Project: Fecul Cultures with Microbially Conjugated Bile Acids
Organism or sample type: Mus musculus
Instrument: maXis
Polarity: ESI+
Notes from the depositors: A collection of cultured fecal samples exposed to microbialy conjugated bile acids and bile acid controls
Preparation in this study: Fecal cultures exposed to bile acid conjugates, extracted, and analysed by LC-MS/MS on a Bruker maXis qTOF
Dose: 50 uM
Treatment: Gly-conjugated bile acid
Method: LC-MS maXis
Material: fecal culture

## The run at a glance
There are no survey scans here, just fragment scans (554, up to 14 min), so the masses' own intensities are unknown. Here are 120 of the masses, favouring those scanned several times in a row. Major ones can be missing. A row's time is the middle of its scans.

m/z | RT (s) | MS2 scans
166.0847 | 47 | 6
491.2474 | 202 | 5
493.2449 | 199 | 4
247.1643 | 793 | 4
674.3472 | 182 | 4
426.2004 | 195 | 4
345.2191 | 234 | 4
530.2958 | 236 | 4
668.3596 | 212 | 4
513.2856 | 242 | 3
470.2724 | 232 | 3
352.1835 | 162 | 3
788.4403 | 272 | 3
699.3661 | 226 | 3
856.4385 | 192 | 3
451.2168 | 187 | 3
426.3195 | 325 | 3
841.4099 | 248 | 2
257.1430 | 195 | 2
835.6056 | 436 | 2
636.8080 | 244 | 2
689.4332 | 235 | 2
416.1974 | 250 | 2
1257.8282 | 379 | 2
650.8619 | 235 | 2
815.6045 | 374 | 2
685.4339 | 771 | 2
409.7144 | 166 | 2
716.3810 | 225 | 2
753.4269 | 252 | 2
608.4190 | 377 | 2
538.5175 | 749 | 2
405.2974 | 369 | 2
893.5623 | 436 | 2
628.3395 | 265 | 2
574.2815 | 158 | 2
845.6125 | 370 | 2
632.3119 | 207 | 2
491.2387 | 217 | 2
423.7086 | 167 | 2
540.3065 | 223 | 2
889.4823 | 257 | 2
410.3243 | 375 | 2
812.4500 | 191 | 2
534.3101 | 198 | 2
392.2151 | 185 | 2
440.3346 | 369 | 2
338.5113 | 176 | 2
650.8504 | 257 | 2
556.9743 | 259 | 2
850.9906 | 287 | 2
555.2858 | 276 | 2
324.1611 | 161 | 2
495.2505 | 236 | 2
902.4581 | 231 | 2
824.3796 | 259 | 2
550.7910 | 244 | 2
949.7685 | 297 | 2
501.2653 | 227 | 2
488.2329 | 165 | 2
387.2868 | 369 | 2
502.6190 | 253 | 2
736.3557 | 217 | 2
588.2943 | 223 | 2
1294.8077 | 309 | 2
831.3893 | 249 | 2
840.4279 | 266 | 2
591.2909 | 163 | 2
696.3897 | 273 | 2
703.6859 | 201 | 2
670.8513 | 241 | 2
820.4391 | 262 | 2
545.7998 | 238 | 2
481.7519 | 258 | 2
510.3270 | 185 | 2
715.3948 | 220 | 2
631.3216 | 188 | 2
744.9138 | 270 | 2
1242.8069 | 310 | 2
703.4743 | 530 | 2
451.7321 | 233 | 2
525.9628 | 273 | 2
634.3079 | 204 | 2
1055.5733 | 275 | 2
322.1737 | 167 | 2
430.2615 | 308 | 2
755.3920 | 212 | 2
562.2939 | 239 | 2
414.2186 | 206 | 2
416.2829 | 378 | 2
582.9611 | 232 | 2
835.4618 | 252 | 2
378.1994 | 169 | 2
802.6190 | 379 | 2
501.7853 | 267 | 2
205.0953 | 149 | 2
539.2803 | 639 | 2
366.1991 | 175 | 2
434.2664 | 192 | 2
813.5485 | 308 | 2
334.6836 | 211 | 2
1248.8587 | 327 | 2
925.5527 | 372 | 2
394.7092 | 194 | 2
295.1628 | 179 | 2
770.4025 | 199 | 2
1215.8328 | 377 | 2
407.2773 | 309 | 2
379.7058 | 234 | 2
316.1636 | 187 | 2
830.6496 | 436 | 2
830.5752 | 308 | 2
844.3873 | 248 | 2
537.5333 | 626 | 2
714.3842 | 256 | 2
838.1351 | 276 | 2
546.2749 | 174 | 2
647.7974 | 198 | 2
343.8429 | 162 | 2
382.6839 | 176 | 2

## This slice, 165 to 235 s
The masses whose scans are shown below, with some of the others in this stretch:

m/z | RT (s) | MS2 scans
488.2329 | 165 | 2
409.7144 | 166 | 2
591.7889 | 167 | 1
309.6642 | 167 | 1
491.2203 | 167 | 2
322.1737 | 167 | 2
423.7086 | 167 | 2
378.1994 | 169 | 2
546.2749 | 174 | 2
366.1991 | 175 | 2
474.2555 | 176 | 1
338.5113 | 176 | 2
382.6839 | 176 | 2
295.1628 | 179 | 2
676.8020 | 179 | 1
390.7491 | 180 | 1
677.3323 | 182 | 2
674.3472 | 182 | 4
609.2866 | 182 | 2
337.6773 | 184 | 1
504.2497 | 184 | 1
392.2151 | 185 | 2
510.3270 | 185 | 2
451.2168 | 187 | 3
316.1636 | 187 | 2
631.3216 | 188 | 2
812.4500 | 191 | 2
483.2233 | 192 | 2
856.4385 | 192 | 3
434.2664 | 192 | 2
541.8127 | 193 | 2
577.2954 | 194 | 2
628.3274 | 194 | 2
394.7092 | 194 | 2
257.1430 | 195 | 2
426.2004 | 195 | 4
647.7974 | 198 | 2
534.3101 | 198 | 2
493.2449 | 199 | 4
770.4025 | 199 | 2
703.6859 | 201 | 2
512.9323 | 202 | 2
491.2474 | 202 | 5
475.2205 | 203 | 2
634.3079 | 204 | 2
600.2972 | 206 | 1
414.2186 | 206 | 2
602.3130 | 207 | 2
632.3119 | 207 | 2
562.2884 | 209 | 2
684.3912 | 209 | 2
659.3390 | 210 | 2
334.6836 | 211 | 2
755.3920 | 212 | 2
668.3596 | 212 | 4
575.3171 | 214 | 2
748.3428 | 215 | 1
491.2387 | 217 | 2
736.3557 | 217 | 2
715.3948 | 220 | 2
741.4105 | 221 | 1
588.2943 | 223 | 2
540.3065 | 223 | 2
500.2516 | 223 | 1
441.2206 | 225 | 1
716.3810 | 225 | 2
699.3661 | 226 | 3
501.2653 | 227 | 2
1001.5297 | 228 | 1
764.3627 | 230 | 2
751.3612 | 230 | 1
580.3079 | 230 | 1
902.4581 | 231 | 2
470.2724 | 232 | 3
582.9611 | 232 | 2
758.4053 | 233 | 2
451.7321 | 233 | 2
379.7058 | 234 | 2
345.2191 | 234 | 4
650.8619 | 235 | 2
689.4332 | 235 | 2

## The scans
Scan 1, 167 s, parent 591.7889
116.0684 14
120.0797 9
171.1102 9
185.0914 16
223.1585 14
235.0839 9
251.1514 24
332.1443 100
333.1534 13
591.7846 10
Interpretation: Low-mass fragments fit 120.0797 C8H10N+, 116.0684 C5H10NO2+.

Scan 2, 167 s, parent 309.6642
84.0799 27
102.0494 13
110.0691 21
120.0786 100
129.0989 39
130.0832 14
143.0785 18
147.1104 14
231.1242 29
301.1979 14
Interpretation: Low-mass fragments fit 84.0799 C5H10N+.

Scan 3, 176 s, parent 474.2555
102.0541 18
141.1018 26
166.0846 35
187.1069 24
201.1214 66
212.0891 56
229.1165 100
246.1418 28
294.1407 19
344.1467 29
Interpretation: Tentative composition C20H36N5O8+. A better scan would help confirm this. Estimated probability 0.76.
Peak formulas, by exact mass: m/z 102.0541 C4H8NO2+ | m/z 141.1018 C7H13N2O+ | m/z 166.0846 C9H12NO2+ | m/z 187.1069 C8H15N2O3+ | m/z 201.1214 C9H17N2O3+ | m/z 212.0891 C10H14NO4+ | m/z 229.1165 C10H17N2O4+ | m/z 246.1418 C10H20N3O4+ | m/z 294.1407 C14H20N3O4+

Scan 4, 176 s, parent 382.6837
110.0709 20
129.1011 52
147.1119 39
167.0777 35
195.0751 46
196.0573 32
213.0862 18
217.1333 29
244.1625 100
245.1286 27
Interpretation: No confident match or formula.

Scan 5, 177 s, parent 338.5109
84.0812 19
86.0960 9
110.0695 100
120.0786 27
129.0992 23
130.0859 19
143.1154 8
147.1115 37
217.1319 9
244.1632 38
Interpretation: Low-mass fragments fit 130.0859 C6H12NO2+, 86.0960 C5H12N+, 84.0812 C5H10N+.

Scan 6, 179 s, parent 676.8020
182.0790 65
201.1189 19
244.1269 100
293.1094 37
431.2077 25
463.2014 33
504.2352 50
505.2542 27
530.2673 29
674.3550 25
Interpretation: Not annotated.

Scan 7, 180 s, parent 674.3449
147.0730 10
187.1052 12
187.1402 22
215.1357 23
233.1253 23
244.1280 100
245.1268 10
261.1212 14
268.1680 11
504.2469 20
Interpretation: Likely formula C32H47N7O9 ([M+H]+, ion C32H48N7O9+). Estimated probability 0.74.
Chance of each structure for C32H47N7O9 [M+H]+: CC(N)C(=O)NC(C(=O)N1CCCC1C(=O)NC(Cc1ccc(O)cc1)C(=O)N1CCCC1C(=O)NC(CCC(N)=O)C(=O)O)C(C)C, p=14% | something else, p=86%
Peak formulas, by exact mass: m/z 187.1052 C8H15N2O3+ | m/z 233.1253 C13H17N2O2+ | m/z 245.1268 C14H17N2O2+ | m/z 261.1212 C14H17N2O3+ | m/z 268.1680 C18H22NO+ | m/z 504.2469 C29H34N3O5+

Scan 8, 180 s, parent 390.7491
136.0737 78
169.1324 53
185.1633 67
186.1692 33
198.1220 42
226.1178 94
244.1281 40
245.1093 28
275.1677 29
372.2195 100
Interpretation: No confident match or formula.

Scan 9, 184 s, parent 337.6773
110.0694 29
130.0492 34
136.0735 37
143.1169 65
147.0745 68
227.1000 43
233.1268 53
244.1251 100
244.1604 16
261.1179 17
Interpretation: Low-mass fragments fit 130.0492 C5H8NO3+.

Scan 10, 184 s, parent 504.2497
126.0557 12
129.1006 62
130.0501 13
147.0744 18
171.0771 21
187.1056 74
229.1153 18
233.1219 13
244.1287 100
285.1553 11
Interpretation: Low-mass fragments fit 147.0744 C5H11N2O3+.

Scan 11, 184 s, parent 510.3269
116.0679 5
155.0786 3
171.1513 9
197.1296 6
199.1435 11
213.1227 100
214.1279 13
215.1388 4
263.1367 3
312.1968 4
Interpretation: Likely CC(C)C(N)C(=O)NC(C(=O)NC(C(=O)N1CCCC1C(=O)N1CCCC1C(=O)O)C(C)C)C(C)C or a close isomer (C25H43N5O6, [M+H]+). Estimated probability 0.74.
Peak formulas, by exact mass: m/z 197.1296 C15H17+ | m/z 199.1435 C10H19N2O2+ | m/z 213.1227 C10H17N2O3+ | m/z 215.1388 C10H19N2O3+

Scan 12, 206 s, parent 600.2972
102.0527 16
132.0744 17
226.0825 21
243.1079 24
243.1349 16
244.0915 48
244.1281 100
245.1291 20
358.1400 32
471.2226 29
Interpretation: Low-mass fragments fit 102.0527 C4H8NO2+.

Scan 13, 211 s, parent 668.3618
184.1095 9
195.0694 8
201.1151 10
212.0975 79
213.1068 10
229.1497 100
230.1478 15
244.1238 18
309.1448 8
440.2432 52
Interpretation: Likely formula C30H49N7O10 ([M+H]+, ion C30H50N7O10+). Estimated probability 0.90. Class: Peptidomimetics. A better scan would help confirm this.
Peak formulas, by exact mass: m/z 184.1095 C13H14N+ | m/z 230.1478 C10H20N3O3+ | m/z 244.1238 C5H18N5O6+

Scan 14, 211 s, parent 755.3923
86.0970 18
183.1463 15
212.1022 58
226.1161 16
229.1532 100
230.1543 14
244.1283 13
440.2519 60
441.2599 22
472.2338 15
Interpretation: Likely formula C33H54N8O12 ([M+H]+, ion C33H55N8O12+). A better scan would help confirm this. Estimated probability 0.83.
Peak formulas, by exact mass: m/z 86.0970 C5H12N+ | m/z 226.1161 C10H16N3O3+ | m/z 229.1532 C11H21N2O3+

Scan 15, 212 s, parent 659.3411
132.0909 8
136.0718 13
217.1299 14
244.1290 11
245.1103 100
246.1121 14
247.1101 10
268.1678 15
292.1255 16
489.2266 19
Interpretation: Ranked ion formulas (unconfirmed): C40H48N2NaO5+, score 0.28.

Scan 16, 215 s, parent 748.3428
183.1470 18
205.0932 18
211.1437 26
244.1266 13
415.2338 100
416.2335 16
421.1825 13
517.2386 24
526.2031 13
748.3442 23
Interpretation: No annotation.

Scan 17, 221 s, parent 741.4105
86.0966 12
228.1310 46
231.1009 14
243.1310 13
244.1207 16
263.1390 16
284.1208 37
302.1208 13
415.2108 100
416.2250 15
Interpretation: Low-mass fragments fit 86.0966 C5H12N+.

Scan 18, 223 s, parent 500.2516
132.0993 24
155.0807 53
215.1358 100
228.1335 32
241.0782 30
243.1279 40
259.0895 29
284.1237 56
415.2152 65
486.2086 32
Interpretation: Unknown.

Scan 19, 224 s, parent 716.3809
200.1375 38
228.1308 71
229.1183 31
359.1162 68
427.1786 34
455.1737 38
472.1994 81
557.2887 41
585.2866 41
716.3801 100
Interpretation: Likely formula C31H53N7O12 ([M+H]+, ion C31H54N7O12+). Estimated probability 0.80.
Peak formulas, by exact mass: m/z 200.1375 C9H18N3O2+ | m/z 455.1737 C19H27N4O9+ | m/z 716.3801 C31H54N7O12+ precursor

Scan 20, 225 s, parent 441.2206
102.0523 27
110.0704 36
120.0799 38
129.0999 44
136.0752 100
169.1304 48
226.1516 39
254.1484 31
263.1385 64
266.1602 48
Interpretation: Low-mass fragments fit 136.0752 C8H10NO+, 120.0799 C8H10N+.

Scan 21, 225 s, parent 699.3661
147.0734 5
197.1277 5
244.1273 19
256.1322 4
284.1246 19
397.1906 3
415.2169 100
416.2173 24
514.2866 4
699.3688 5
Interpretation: No confident match or formula.

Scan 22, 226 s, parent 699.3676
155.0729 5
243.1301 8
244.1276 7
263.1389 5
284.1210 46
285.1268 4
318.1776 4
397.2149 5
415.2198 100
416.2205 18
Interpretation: Ranked ion formulas (unconfirmed): C41H49F2N4O4+, score 0.43; C38H50F3N4O5+, score 0.40.

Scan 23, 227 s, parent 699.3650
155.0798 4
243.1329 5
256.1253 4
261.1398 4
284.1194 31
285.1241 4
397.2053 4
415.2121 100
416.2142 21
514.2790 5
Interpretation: Unassigned.

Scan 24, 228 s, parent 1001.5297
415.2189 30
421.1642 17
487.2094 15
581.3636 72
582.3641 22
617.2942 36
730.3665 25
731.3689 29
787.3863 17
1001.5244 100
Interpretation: Likely formula C47H72N10O14 ([M+H]+, ion C47H73N10O14+). A better scan would help confirm this. Estimated probability 0.73.
Chance of each structure for C47H72N10O14 [M+H]+: CC(C)CC(NC(=O)C(NC(=O)C1CCCN1C(=O)C(CCC(=O)O)NC(=O)C(CCC(N)=O)NC(=O)C(N)Cc1ccc(O)cc1)C(C)C)C(=O)NCC(=O)N1CCCC1C(=O)NC(C(=O)O)C(C)C, p=31% | something else, p=69%

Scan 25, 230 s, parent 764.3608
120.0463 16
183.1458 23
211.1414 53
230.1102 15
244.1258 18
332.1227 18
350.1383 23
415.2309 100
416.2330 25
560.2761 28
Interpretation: Tentative composition C35H54N7O10S+. Estimated probability 0.69.
Chance of each structure for C35H53N7O10S [M+H]+: CC(C)CC(NC(=O)C1CCCN1C(=O)C(CCS(C)=O)NC(=O)C(NC(=O)C(N)C(C)O)C(C)O)C(=O)NC(Cc1c[nH]c2ccccc12)C(=O)O (in silico), p=11% | CCC(C)C(NC(=O)C1CCCN1C(=O)C(CCS(C)=O)NC(=O)C(NC(=O)C(N)C(C)O)C(C)O)C(=O)NC(Cc1c[nH]c2ccccc12)C(=O)O (in silico), p=4% | something else, p=85%
Peak formulas, by exact mass: m/z 120.0463 C4H10NOS+ | m/z 211.1414 C11H19N2O2+

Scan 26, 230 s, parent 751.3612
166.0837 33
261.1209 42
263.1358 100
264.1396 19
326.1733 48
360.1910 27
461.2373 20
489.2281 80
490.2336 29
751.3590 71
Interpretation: Tentatively CC(C)C(NC(=O)C1CCCN1C(=O)C(N)Cc1ccc(O)cc1)C(=O)NC(CCC(=O)O)C(=O)N1CCCC1C(=O)NC(Cc1ccccc1)C(=O)O or a related isomer (C38H50N6O10, [M+H]+). Estimated probability 0.51.
Peak formulas, by exact mass: m/z 261.1209 C14H17N2O3+ | m/z 263.1358 C14H19N2O3+ | m/z 326.1733 C20H24NO3+ | m/z 751.3590 C38H51N6O10+ precursor

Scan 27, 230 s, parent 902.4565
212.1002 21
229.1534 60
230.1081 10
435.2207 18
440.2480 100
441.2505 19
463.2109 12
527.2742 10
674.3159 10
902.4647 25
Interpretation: Tentative composition C42H64N9O13+. Estimated probability 0.80.
Chance of each structure for C42H63N9O13 [M+H]+: CCC(C)C(NC(=O)C1CCCN1C(=O)C(CC(N)=O)NC(=O)C1CCCN1C(=O)C(NC(=O)C(CC(=O)O)NC(=O)C(CO)NC(=O)C(N)Cc1ccccc1)C(C)CC)C(=O)O, p=15% | something else, p=85%
Peak formulas, by exact mass: m/z 229.1534 C11H21N2O3+

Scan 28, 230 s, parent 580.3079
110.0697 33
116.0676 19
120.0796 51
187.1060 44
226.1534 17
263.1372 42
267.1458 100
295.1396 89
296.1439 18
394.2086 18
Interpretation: Likely CC(NC(=O)C(NC(=O)C(Cc1ccccc1)NC(=O)C(N)Cc1ccccc1)C(C)C)C(=O)N1CCCC1C(=O)O or a close isomer (C31H41N5O6, [M+H]+). Estimated probability 0.75.
Peak formulas, by exact mass: m/z 110.0697 C5H8N3+ | m/z 120.0796 C8H10N+ | m/z 187.1060 C8H15N2O3+ | m/z 226.1534 C11H20N3O2+ | m/z 263.1372 C14H19N2O3+ | m/z 267.1458 C17H19N2O+ | m/z 394.2086 C23H28N3O3+

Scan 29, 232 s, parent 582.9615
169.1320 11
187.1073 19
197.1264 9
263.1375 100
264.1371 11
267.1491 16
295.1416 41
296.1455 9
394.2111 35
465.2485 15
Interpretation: Unassigned.

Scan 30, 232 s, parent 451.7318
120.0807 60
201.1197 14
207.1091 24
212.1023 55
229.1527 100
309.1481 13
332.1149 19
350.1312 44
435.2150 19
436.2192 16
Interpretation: Low-mass fragments fit 120.0807 C8H10N+.

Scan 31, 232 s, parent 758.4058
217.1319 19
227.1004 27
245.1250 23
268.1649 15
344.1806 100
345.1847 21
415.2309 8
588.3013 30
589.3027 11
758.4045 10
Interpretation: Likely formula C37H55N7O10 ([M+H]+, ion C37H56N7O10+). Estimated probability 0.87. Class: Carboxylic acids and derivatives.
Chance of each structure for C37H55N7O10 [M+H]+: CC(NC(=O)C(N)C(C)C)C(=O)N1CCCC1C(=O)NC(Cc1ccccc1)C(=O)N1CCCC1C(=O)NC(CCC(=O)O)C(=O)NC(C(=O)O)C(C)C (in silico), p=22% | something else, p=78%
Peak formulas, by exact mass: m/z 217.1319 C13H17N2O+ | m/z 758.4045 C37H56N7O10+ precursor

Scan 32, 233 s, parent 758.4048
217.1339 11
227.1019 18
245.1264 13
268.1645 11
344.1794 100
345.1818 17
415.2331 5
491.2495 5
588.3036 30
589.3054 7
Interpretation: Likely formula C37H55N7O10 ([M+H]+, ion C37H56N7O10+). Estimated probability 0.88. Class: Carboxylic acids and derivatives.
Chance of each structure for C37H55N7O10 [M+H]+: CC(NC(=O)C(N)C(C)C)C(=O)N1CCCC1C(=O)NC(Cc1ccccc1)C(=O)N1CCCC1C(=O)NC(CCC(=O)O)C(=O)NC(C(=O)O)C(C)C (in silico), p=22% | something else, p=78%
Peak formulas, by exact mass: m/z 245.1264 C14H17N2O2+ | m/z 588.3036 C34H42N3O6+

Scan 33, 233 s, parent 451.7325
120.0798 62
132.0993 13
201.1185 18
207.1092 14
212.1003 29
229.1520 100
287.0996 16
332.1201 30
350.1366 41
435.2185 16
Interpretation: Low-mass fragments fit 120.0798 C8H10N+.

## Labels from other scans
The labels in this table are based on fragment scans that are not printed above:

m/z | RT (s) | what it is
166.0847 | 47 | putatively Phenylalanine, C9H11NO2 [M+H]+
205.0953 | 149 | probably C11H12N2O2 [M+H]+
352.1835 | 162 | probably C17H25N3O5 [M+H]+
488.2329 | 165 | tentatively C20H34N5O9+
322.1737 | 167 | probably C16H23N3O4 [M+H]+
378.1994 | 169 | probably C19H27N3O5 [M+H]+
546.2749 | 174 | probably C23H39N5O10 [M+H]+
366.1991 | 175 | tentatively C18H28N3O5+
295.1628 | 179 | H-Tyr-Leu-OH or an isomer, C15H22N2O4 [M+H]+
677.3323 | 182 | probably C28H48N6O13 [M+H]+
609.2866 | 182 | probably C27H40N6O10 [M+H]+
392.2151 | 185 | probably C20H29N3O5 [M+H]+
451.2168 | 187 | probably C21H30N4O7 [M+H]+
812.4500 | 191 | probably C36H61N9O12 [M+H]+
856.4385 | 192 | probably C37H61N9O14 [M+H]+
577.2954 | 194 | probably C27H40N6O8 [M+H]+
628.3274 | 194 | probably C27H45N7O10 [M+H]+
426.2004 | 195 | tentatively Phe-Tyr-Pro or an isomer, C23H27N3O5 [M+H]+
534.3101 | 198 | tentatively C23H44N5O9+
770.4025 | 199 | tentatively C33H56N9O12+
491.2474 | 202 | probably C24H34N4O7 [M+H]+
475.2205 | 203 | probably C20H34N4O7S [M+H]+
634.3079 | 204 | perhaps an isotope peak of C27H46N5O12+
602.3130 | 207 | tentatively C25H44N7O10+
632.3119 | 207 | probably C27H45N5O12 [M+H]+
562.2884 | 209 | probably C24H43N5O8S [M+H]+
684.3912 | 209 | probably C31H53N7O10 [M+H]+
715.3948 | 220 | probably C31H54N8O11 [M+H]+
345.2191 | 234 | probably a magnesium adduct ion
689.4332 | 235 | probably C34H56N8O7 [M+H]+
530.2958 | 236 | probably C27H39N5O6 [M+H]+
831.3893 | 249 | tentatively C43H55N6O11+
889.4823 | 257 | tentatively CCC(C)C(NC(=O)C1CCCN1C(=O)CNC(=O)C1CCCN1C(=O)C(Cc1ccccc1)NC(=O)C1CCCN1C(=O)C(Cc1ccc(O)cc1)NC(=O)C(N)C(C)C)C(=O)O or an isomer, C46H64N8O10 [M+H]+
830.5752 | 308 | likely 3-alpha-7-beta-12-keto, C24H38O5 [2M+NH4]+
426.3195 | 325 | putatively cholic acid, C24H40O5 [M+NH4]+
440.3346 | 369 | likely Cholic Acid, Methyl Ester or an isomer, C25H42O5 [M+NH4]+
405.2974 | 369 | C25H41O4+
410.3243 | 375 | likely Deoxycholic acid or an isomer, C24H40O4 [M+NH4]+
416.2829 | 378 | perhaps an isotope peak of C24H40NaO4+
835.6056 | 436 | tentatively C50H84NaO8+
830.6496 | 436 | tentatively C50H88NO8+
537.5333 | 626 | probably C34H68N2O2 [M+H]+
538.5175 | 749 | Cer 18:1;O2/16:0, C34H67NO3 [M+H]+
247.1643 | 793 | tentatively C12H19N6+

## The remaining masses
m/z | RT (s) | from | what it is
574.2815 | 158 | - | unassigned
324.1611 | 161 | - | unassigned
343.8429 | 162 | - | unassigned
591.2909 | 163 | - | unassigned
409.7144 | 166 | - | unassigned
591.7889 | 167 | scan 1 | unassigned
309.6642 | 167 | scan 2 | unassigned
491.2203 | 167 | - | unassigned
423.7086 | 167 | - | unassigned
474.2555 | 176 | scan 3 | tentatively C20H36N5O8+
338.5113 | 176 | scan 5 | unassigned
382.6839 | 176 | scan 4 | unassigned
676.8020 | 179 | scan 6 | unassigned
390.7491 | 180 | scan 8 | unassigned
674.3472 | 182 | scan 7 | probably C32H47N7O9 [M+H]+
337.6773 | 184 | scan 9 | unassigned
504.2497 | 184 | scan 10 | unassigned
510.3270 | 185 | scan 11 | likely CC(C)C(N)C(=O)NC(C(=O)NC(C(=O)N1CCCC1C(=O)N1CCCC1C(=O)O)C(C)C)C(C)C or an isomer, C25H43N5O6 [M+H]+
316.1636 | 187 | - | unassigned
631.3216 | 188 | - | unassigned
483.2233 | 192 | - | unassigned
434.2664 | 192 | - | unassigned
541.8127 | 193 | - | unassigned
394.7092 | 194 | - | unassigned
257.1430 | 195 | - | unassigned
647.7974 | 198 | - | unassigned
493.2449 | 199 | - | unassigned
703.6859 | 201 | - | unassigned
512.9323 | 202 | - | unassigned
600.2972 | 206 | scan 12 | unassigned
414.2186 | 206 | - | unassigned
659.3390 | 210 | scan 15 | unassigned
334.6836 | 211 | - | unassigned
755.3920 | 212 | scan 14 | probably C33H54N8O12 [M+H]+
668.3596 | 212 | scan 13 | probably C30H49N7O10 [M+H]+
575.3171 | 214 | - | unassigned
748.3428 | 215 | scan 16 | unassigned
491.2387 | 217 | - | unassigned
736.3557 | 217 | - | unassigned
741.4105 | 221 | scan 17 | unassigned
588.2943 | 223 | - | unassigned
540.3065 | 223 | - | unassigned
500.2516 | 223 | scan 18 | unassigned
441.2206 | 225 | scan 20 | unassigned
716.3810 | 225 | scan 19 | probably C31H53N7O12 [M+H]+
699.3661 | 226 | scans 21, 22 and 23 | unassigned
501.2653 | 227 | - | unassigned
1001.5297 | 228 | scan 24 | probably C47H72N10O14 [M+H]+
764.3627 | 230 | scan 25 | tentatively C35H54N7O10S+
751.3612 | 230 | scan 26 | tentatively CC(C)C(NC(=O)C1CCCN1C(=O)C(N)Cc1ccc(O)cc1)C(=O)NC(CCC(=O)O)C(=O)N1CCCC1C(=O)NC(Cc1ccccc1)C(=O)O or an isomer, C38H50N6O10 [M+H]+
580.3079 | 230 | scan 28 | likely CC(NC(=O)C(NC(=O)C(Cc1ccccc1)NC(=O)C(N)Cc1ccccc1)C(C)C)C(=O)N1CCCC1C(=O)O or an isomer, C31H41N5O6 [M+H]+
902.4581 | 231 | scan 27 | tentatively C42H64N9O13+
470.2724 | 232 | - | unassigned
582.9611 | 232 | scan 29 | unassigned
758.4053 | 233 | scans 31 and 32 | probably C37H55N7O10 [M+H]+
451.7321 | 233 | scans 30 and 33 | unassigned
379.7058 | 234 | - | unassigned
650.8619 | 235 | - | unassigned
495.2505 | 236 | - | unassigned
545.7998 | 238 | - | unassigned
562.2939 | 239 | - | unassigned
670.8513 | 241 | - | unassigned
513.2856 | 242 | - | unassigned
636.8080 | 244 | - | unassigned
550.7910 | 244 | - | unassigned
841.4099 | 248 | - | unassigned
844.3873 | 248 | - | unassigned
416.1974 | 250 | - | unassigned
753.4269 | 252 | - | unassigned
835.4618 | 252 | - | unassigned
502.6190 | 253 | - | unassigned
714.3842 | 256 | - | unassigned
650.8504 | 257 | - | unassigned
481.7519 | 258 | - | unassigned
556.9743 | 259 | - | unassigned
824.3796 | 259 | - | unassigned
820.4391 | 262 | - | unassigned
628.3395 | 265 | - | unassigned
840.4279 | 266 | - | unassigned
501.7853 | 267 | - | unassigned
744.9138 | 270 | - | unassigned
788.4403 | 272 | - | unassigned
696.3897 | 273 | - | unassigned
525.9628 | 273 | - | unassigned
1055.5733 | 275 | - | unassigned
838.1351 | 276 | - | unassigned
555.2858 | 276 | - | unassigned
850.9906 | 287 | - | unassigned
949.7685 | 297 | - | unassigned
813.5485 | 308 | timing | probably [2M+H]+ of the molecule that gives 830.5752 (likely 3-alpha-7-beta-12-keto)
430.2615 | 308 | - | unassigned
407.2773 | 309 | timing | probably [M+H]+ of the molecule that gives 830.5752 (likely 3-alpha-7-beta-12-keto)
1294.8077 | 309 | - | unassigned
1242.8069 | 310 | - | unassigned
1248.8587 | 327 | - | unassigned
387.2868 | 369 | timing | probably [M+H-2H2O]+ of the molecule that gives 440.3346 (likely Cholic Acid, Methyl Ester or an isomer)
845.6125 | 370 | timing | probably [2M+H]+ of the molecule that gives 440.3346 (likely Cholic Acid, Methyl Ester or an isomer)
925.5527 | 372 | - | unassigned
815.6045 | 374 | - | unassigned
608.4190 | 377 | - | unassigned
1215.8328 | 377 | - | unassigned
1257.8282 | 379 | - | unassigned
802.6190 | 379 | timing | probably [2M+NH4]+ of the molecule that gives 410.3243 (likely Deoxycholic acid or an isomer)
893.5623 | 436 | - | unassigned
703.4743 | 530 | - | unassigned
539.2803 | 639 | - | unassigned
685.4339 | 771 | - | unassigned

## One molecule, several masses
- At 308 s, 3 masses probably come from one molecule, likely 3-alpha-7-beta-12-keto (C24H38O5): 830.5752 [2M+NH4]+, 407.2773 [M+H]+ and 813.5485 [2M+H]+.
- At 369 s, 3 masses probably come from one molecule, likely Cholic Acid, Methyl Ester or an isomer (C25H42O5): 440.3346 [M+NH4]+, 387.2868 [M+H-2H2O]+ and 845.6125 [2M+H]+.
- At 375 s, 2 masses probably come from one molecule, likely Deoxycholic acid or an isomer (C24H40O4): 410.3243 [M+NH4]+ and 802.6190 [2M+NH4]+.